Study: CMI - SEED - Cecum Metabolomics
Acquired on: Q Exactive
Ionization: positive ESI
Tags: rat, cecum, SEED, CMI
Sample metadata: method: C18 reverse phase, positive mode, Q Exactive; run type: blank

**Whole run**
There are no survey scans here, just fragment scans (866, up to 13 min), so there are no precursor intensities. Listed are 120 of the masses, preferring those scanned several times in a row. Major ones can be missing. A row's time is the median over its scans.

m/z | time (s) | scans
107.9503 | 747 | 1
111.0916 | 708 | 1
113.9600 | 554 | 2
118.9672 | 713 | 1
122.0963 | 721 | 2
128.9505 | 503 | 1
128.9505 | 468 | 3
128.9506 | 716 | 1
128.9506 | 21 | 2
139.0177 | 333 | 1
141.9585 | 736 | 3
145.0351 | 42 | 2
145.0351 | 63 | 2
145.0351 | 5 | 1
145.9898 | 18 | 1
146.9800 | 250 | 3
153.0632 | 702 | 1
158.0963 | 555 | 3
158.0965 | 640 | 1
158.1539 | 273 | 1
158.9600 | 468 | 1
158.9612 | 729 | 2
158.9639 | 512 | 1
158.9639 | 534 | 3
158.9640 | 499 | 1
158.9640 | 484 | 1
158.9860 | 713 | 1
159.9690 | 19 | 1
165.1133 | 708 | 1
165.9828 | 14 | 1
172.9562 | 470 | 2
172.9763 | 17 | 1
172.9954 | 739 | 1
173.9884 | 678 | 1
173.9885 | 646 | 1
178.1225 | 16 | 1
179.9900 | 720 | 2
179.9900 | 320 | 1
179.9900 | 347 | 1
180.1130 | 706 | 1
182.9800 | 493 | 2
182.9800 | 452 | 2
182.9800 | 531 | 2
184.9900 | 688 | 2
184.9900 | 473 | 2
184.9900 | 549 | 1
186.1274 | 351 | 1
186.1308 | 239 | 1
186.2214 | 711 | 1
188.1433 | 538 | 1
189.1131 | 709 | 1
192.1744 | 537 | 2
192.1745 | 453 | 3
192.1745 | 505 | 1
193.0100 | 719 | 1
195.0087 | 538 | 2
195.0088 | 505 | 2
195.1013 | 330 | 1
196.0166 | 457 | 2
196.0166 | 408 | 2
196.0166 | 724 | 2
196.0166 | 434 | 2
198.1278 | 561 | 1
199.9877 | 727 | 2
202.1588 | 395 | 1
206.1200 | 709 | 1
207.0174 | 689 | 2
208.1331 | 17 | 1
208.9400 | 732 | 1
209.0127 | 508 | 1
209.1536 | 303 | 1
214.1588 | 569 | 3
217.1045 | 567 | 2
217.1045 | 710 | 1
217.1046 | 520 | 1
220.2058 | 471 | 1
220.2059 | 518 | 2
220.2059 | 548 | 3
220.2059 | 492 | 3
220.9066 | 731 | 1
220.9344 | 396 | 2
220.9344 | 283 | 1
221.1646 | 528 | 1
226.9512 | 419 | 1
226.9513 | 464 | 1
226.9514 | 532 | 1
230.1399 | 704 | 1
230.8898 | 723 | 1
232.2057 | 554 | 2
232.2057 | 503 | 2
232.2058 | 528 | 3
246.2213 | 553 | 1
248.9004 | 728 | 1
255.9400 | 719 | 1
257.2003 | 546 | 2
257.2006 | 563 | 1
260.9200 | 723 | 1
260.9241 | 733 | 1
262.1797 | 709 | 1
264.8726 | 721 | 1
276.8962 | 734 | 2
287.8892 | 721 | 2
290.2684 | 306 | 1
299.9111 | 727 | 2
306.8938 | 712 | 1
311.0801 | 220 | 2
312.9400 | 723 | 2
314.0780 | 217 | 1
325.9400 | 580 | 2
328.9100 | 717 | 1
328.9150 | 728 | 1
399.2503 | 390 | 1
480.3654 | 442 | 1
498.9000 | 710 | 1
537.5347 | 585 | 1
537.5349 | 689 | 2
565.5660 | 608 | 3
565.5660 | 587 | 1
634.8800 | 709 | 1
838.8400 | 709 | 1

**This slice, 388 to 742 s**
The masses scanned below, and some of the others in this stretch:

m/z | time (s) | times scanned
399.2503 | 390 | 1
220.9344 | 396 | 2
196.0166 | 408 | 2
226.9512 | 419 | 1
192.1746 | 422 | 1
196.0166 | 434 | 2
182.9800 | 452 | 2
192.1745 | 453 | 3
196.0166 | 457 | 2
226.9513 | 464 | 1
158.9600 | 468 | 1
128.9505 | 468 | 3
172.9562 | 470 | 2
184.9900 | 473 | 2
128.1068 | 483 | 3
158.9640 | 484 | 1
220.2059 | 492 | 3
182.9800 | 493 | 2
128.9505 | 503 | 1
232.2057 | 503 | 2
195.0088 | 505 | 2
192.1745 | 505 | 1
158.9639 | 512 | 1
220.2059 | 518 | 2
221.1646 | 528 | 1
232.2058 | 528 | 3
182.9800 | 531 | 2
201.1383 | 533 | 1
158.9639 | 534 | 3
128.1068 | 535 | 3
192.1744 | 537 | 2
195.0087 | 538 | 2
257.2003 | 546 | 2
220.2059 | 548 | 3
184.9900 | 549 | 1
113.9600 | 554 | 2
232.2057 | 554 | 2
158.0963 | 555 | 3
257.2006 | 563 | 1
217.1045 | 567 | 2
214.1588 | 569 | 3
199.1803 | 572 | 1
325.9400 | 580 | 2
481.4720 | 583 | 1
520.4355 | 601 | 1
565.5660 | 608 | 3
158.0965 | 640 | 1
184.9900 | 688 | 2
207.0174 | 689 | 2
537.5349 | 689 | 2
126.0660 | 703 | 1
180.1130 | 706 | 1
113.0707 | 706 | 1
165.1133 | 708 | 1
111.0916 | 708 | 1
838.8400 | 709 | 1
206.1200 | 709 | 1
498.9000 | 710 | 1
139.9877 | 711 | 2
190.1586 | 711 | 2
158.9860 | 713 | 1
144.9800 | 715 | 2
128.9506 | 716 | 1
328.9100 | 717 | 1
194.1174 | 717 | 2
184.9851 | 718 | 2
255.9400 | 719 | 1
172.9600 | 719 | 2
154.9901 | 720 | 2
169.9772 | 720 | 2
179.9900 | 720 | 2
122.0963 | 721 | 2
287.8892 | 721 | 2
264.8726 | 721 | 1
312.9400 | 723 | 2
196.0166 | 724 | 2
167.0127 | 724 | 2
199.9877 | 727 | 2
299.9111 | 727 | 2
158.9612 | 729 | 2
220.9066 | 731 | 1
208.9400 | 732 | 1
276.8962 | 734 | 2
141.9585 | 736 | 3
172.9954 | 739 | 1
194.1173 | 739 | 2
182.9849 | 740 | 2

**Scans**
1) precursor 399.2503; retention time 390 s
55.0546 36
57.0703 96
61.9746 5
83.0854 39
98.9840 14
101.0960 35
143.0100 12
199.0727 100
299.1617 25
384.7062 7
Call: C18H39O7P, seen as [M+H]+; assigned to Tri(butoxyethyl)phosphate, CCCCOCCOP(=O)(OCCOCCCC)OCCOCCCC. Likely class: Organic phosphoric acids and derivatives.
Peak formulas, by exact mass:
55.0546 = C4H7+
57.0703 = C4H9+ (*CCCC)
83.0854 = C6H11+
98.9840 = H4O4P+
101.0960 = C6H13O+ (*CCOCCCC)
143.0100 = C2H8O5P+
199.0727 = C6H16O5P+
299.1617 = C12H28O6P+ (*OP(=O)(OCCOCCCC)OCCOCCCC)
Ranked candidates for C18H39O7P [M+H]+:
0.97 Tri(butoxyethyl)phosphate, CCCCOCCOP(=O)(OCCOCCCC)OCCOCCCC
0.03 none of these

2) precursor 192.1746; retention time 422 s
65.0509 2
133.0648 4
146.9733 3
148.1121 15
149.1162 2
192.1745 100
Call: Ion formula C13H22N+; adduct and structure open.
Peak formulas, by exact mass:
148.1121 = C10H14N+ (loss of C3H8)
192.1745 = precursor

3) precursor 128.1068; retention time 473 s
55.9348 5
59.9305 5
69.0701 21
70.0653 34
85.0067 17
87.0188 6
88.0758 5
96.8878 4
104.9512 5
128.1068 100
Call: Ion formula C7H14NO+; adduct and structure open.
Peak formulas, by exact mass:
69.0701 = C5H9+ (loss of C2H5NO)
70.0653 = C4H8N+ (loss of C3H6O)
88.0758 = C4H10NO+ (loss of C3H4)
128.1068 = precursor

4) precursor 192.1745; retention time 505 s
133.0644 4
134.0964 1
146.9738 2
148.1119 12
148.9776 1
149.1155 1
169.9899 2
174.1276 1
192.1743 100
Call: Ion formula C13H22N+; adduct and structure open.
Peak formulas, by exact mass:
134.0964 = C9H12N+ (loss of C4H10)
148.1119 = C10H14N+ (loss of C3H8)
192.1743 = precursor

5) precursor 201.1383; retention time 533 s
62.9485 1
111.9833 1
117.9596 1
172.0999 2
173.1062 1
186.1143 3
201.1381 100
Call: C13H17N2+; most likely C13H16N2 as [M+H]+. No structure assigned.
Peak formulas, by exact mass:
172.0999 = C11H12N2+•
186.1143 = C12H14N2+•
201.1381 = precursor
Ranked candidates for C13H16N2 [M+H]+:
0.26 8-ethyl-2,3-dimethylquinolin-5-amine, CCc1ccc(N)c2cc(C)c(C)nc12
0.03 6-methyl-4,7,8,9-tetrahydro-3H-pyrido[2,3-g]quinoline, CN1CCCc2cc3c(cc21)CCC=N3
0.71 none of these

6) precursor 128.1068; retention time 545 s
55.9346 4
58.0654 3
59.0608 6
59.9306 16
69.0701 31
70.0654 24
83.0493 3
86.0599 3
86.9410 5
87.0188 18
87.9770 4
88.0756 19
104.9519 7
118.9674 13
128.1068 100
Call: Ion formula C7H14NO+; adduct and structure open.
Peak formulas, by exact mass:
58.0654 = C3H8N+ (loss of C4H6O)
69.0701 = C5H9+ (loss of C2H5NO)
70.0654 = C4H8N+ (loss of C3H6O)
83.0493 = C5H7O+ (loss of C2H7N)
86.0599 = C4H8NO+ (loss of C3H6)
88.0756 = C4H10NO+ (loss of C3H4)
128.1068 = precursor
Ranked candidates for C7H13NO [M+H]+:
0.13 1-acetylpiperidine, CC(=O)N1CCCCC1
0.87 none of these

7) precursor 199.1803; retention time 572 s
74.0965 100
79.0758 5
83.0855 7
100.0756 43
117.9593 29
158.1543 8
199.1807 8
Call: C11H23N2O+; most likely C11H22N2O as [M+H]+. No structure assigned. Likely class: Organic carbonic acids and derivatives.
Peak formulas, by exact mass:
74.0965 = C4H12N+
83.0855 = C6H11+
100.0756 = C5H10NO+ (loss of C6H13N)
158.1543 = C9H20NO+ (loss of C2H3N)
199.1807 = precursor
Ranked candidates for C11H22N2O [M+H]+:
0.35 3-cyclohexyl-1,1-diethylurea, CCN(CC)C(=O)NC1CCCCC1
0.65 none of these

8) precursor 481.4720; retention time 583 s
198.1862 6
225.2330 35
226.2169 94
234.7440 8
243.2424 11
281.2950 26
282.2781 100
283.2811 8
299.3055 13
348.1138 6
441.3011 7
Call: C30H61N2O2+; most likely C30H60N2O2 as [M+H]+. No structure assigned.
Peak formulas, by exact mass:
225.2330 = C14H29N2+
226.2169 = C14H28NO+
243.2424 = C14H31N2O+
281.2950 = C18H37N2+
282.2781 = C18H36NO+
299.3055 = C18H39N2O+
Ranked candidates for C30H60N2O2 [M+H]+:
0.18 CCCCCCCCCCCCCCCC(=O)NCCNC(=O)CCCCCCCCCCC (in silico)
0.82 none of these

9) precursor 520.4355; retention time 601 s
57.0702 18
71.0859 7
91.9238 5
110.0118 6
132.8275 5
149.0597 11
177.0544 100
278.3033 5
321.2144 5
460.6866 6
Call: C32H58NO4+; most likely C32H54O4 as [M+NH4]+. No structure assigned.
Peak formulas, by exact mass:
57.0702 = C4H9+
71.0859 = C5H11+
149.0597 = C9H9O2+
177.0544 = C10H9O3+

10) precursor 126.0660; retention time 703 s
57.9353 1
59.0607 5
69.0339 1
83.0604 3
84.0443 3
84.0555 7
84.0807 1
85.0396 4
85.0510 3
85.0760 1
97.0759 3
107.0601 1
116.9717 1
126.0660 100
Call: Ion formula C5H8N3O+; adduct and structure open.
Peak formulas, by exact mass:
59.0607 = C2H7N2+ (loss of C3HNO)
69.0339 = C4H5O+ (loss of CH3N3)
83.0604 = C4H7N2+ (loss of HNCO)
84.0443 = C4H6NO+ (loss of CH2N2)
84.0555 = C3H6N3+ (loss of C2H2O)
85.0396 = C3H5N2O+ (loss of C2H3N)
126.0660 = precursor

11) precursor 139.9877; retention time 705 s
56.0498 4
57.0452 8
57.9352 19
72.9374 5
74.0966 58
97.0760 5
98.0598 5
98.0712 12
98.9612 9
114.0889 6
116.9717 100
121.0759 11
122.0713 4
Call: Likely nickel adduct ion: NiC4H6N2+.

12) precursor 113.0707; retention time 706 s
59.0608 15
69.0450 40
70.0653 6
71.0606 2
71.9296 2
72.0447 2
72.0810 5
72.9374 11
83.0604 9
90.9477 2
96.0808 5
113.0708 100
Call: C5H9N2O+; most likely C5H8N2O as [M+H]+. No structure assigned.
Peak formulas, by exact mass:
59.0608 = C2H7N2+ (loss of C3H2O)
69.0450 = C3H5N2+ (loss of C2H4O)
70.0653 = C4H8N+ (loss of HNCO)
71.0606 = C3H7N2+ (loss of C2H2O)
72.0447 = C3H6NO+ (loss of C2H3N)
83.0604 = C4H7N2+ (loss of CH2O)
113.0708 = precursor
Ranked candidates for C5H8N2O [M+H]+:
0.18 OCCn1ccnc1
0.82 none of these

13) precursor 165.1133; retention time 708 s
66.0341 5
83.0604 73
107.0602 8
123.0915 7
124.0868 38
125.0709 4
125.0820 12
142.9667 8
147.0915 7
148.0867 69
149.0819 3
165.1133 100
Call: Ion formula C8H13N4+; adduct and structure open.
Peak formulas, by exact mass:
66.0341 = C4H4N+ (loss of C4H9N3)
83.0604 = C4H7N2+ (loss of C4H6N2)
107.0602 = C6H7N2+ (loss of C2H6N2)
123.0915 = C7H11N2+ (loss of CH2N2)
124.0868 = C6H10N3+ (loss of C2H3N)
125.0820 = C5H9N4+ (loss of C3H4)
148.0867 = C8H10N3+ (loss of NH3)
149.0819 = C7H9N4+ (loss of CH4)
165.1133 = precursor

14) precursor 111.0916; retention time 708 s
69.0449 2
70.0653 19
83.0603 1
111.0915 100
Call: Ion formula C6H11N2+; adduct and structure open.
Peak formulas, by exact mass:
69.0449 = C3H5N2+ (loss of C3H6)
70.0653 = C4H8N+ (loss of C2H3N)
83.0603 = C4H7N2+ (loss of C2H4)
111.0915 = precursor

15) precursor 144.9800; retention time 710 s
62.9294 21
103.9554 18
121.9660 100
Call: Reads as inorganic or metal-containing ion. This scan alone may not settle the call.

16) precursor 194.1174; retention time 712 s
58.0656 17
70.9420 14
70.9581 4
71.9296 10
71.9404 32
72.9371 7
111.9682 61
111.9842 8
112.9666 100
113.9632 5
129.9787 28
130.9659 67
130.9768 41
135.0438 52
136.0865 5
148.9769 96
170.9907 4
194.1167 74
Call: Ion formula probably C11H16NO2+. Much of the strong signal is not assigned to this ion.

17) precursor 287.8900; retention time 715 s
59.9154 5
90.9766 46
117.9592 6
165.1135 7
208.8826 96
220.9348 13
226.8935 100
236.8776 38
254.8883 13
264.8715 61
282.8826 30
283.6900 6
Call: Reads as inorganic or metal-containing ion.

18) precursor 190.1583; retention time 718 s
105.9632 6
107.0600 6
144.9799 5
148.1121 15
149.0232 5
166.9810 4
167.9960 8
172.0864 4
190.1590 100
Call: Ion formula C13H20N+; adduct and structure open. This scan alone may not settle the call.

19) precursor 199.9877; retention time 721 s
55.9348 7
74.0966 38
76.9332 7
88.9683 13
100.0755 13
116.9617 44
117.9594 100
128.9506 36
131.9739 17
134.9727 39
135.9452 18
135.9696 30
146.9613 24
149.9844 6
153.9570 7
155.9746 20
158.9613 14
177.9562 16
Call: Reads as inorganic or metal-containing ion.

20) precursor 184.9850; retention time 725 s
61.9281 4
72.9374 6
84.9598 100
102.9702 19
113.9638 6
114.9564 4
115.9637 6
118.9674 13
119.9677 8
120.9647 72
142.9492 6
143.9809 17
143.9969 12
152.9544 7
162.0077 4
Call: Reads as inorganic or metal-containing ion.

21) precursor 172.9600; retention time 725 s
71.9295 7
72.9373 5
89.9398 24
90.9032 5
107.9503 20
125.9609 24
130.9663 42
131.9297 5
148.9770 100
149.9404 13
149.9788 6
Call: Reads as inorganic or metal-containing ion.

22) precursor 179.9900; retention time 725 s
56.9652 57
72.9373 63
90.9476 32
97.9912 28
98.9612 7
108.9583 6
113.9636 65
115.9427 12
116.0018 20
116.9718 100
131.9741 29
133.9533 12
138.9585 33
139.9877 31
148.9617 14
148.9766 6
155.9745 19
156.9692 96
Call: Reads as inorganic or metal-containing ion.

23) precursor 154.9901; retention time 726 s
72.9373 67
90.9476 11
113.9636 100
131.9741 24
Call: Reads as inorganic or metal-containing ion.

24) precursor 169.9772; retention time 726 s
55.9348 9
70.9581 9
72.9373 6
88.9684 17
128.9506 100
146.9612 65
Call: Reads as inorganic or metal-containing ion.

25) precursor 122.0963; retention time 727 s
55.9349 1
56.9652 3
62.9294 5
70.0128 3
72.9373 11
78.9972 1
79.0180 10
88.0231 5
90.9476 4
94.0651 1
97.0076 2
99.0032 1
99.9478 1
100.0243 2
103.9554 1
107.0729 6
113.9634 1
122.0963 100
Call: Ion formula probably C8H12N+. The call may need more than this one scan.

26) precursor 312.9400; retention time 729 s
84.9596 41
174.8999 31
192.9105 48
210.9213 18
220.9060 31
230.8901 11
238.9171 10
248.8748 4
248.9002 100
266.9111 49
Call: Reads as inorganic or metal-containing ion.

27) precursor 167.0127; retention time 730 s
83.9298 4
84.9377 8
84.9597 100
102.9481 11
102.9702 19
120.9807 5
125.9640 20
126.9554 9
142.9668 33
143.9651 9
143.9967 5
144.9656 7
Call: Reads as inorganic or metal-containing ion.

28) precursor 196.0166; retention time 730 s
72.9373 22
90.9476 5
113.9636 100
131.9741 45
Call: Reads as inorganic or metal-containing ion.

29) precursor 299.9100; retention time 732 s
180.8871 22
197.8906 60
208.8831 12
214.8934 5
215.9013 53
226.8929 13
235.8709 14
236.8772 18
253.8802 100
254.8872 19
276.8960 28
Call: Reads as inorganic or metal-containing ion.

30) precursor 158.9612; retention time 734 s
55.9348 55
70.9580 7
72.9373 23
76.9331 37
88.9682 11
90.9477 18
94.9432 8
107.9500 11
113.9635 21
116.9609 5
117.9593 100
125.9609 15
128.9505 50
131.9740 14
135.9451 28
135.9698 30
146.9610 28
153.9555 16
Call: Reads as inorganic or metal-containing ion.

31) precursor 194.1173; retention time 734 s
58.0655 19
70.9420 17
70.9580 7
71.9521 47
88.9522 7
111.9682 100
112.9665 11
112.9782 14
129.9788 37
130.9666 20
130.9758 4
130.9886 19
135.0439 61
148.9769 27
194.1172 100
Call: C11H16NO2+; most likely C11H16NO2 as [M]+. No structure assigned. Much of the strong signal is not assigned to this ion.

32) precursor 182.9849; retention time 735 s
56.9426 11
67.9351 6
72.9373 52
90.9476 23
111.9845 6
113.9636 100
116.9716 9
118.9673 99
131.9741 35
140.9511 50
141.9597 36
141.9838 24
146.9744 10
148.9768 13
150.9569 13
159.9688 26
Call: Reads as inorganic or metal-containing ion.

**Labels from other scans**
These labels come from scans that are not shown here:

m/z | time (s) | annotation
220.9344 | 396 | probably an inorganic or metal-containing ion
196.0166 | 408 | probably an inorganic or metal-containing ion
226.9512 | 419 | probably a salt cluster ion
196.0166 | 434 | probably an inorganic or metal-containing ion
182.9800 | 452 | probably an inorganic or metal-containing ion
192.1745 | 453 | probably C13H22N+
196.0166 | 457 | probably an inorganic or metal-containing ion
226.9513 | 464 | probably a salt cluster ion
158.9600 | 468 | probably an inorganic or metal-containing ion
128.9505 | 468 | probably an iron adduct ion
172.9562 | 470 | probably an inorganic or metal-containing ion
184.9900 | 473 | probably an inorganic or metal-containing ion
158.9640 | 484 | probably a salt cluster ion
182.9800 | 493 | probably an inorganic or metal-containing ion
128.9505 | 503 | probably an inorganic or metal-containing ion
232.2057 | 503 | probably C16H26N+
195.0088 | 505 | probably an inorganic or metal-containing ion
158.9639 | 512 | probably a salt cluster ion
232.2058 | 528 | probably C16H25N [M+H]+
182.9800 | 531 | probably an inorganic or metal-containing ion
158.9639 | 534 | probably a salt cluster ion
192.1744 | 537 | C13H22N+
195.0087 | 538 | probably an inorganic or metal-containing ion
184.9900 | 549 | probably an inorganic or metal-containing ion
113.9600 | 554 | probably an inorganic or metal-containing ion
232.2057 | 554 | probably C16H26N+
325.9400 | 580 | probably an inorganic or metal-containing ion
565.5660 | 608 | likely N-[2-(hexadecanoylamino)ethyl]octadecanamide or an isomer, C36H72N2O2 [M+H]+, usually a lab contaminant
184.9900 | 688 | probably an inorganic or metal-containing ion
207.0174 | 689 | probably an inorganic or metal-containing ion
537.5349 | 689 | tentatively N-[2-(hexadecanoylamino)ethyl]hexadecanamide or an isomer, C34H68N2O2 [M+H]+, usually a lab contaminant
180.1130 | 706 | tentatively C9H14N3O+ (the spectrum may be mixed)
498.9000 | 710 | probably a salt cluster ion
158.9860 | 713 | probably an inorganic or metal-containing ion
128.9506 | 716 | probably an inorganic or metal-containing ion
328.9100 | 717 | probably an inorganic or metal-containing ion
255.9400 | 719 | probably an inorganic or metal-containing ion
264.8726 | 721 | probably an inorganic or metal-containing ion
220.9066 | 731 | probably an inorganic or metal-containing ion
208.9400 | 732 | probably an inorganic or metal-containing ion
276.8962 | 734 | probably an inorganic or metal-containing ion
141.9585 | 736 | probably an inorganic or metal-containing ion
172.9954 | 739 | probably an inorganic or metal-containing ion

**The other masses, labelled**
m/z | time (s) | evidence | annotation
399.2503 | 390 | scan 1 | Tri(butoxyethyl)phosphate, C18H39O7P [M+H]+, usually a lab contaminant
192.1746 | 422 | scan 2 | C13H22N+
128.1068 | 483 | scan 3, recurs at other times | C7H14NO+ (perhaps background, or a peak's tail)
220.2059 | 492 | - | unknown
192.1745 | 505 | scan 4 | C13H22N+
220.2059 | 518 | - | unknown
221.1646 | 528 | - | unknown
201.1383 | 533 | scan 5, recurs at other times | probably C13H16N2 [M+H]+ (perhaps background, or a peak's tail)
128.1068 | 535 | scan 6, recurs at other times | C7H14NO+ (perhaps background, or a peak's tail)
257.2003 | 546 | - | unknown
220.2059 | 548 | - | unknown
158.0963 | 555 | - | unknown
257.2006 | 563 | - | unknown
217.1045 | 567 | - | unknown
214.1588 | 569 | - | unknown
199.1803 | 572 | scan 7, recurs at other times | probably C11H22N2O [M+H]+ (perhaps background, or a peak's tail)
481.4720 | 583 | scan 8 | probably C30H60N2O2 [M+H]+
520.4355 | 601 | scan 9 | probably C32H54O4 [M+NH4]+
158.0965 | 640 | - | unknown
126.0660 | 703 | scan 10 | C5H8N3O+
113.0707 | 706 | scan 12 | probably C5H8N2O [M+H]+
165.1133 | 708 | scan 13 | C8H13N4+
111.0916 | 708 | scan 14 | C6H11N2+
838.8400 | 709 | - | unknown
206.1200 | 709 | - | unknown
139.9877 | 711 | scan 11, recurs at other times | probably a nickel adduct ion (perhaps background, or a peak's tail)
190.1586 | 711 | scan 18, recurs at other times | probably C13H20N+ (perhaps background, or a peak's tail)
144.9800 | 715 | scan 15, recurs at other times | probably an inorganic or metal-containing ion (perhaps background, or a peak's tail)
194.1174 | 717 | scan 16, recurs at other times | tentatively C11H16NO2+ (the spectrum may be mixed) (perhaps background, or a peak's tail)
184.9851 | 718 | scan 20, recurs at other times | probably an inorganic or metal-containing ion (perhaps background, or a peak's tail)
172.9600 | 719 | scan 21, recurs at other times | probably an inorganic or metal-containing ion (perhaps background, or a peak's tail)
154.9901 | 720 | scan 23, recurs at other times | probably an inorganic or metal-containing ion (perhaps background, or a peak's tail)
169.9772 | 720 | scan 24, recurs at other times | probably an inorganic or metal-containing ion (perhaps background, or a peak's tail)
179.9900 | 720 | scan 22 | probably an inorganic or metal-containing ion
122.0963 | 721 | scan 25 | tentatively C8H12N+
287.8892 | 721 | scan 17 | probably an inorganic or metal-containing ion
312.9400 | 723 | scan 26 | probably an inorganic or metal-containing ion
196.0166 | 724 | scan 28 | probably an inorganic or metal-containing ion
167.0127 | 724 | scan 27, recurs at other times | probably an inorganic or metal-containing ion (perhaps background, or a peak's tail)
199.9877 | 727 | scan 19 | probably an inorganic or metal-containing ion
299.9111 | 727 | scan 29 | probably an inorganic or metal-containing ion
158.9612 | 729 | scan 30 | probably an inorganic or metal-containing ion
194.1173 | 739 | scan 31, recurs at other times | probably C11H16NO2 [M]+ (the spectrum may be mixed) (perhaps background, or a peak's tail)
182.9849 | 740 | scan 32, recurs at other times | probably an inorganic or metal-containing ion (perhaps background, or a peak's tail)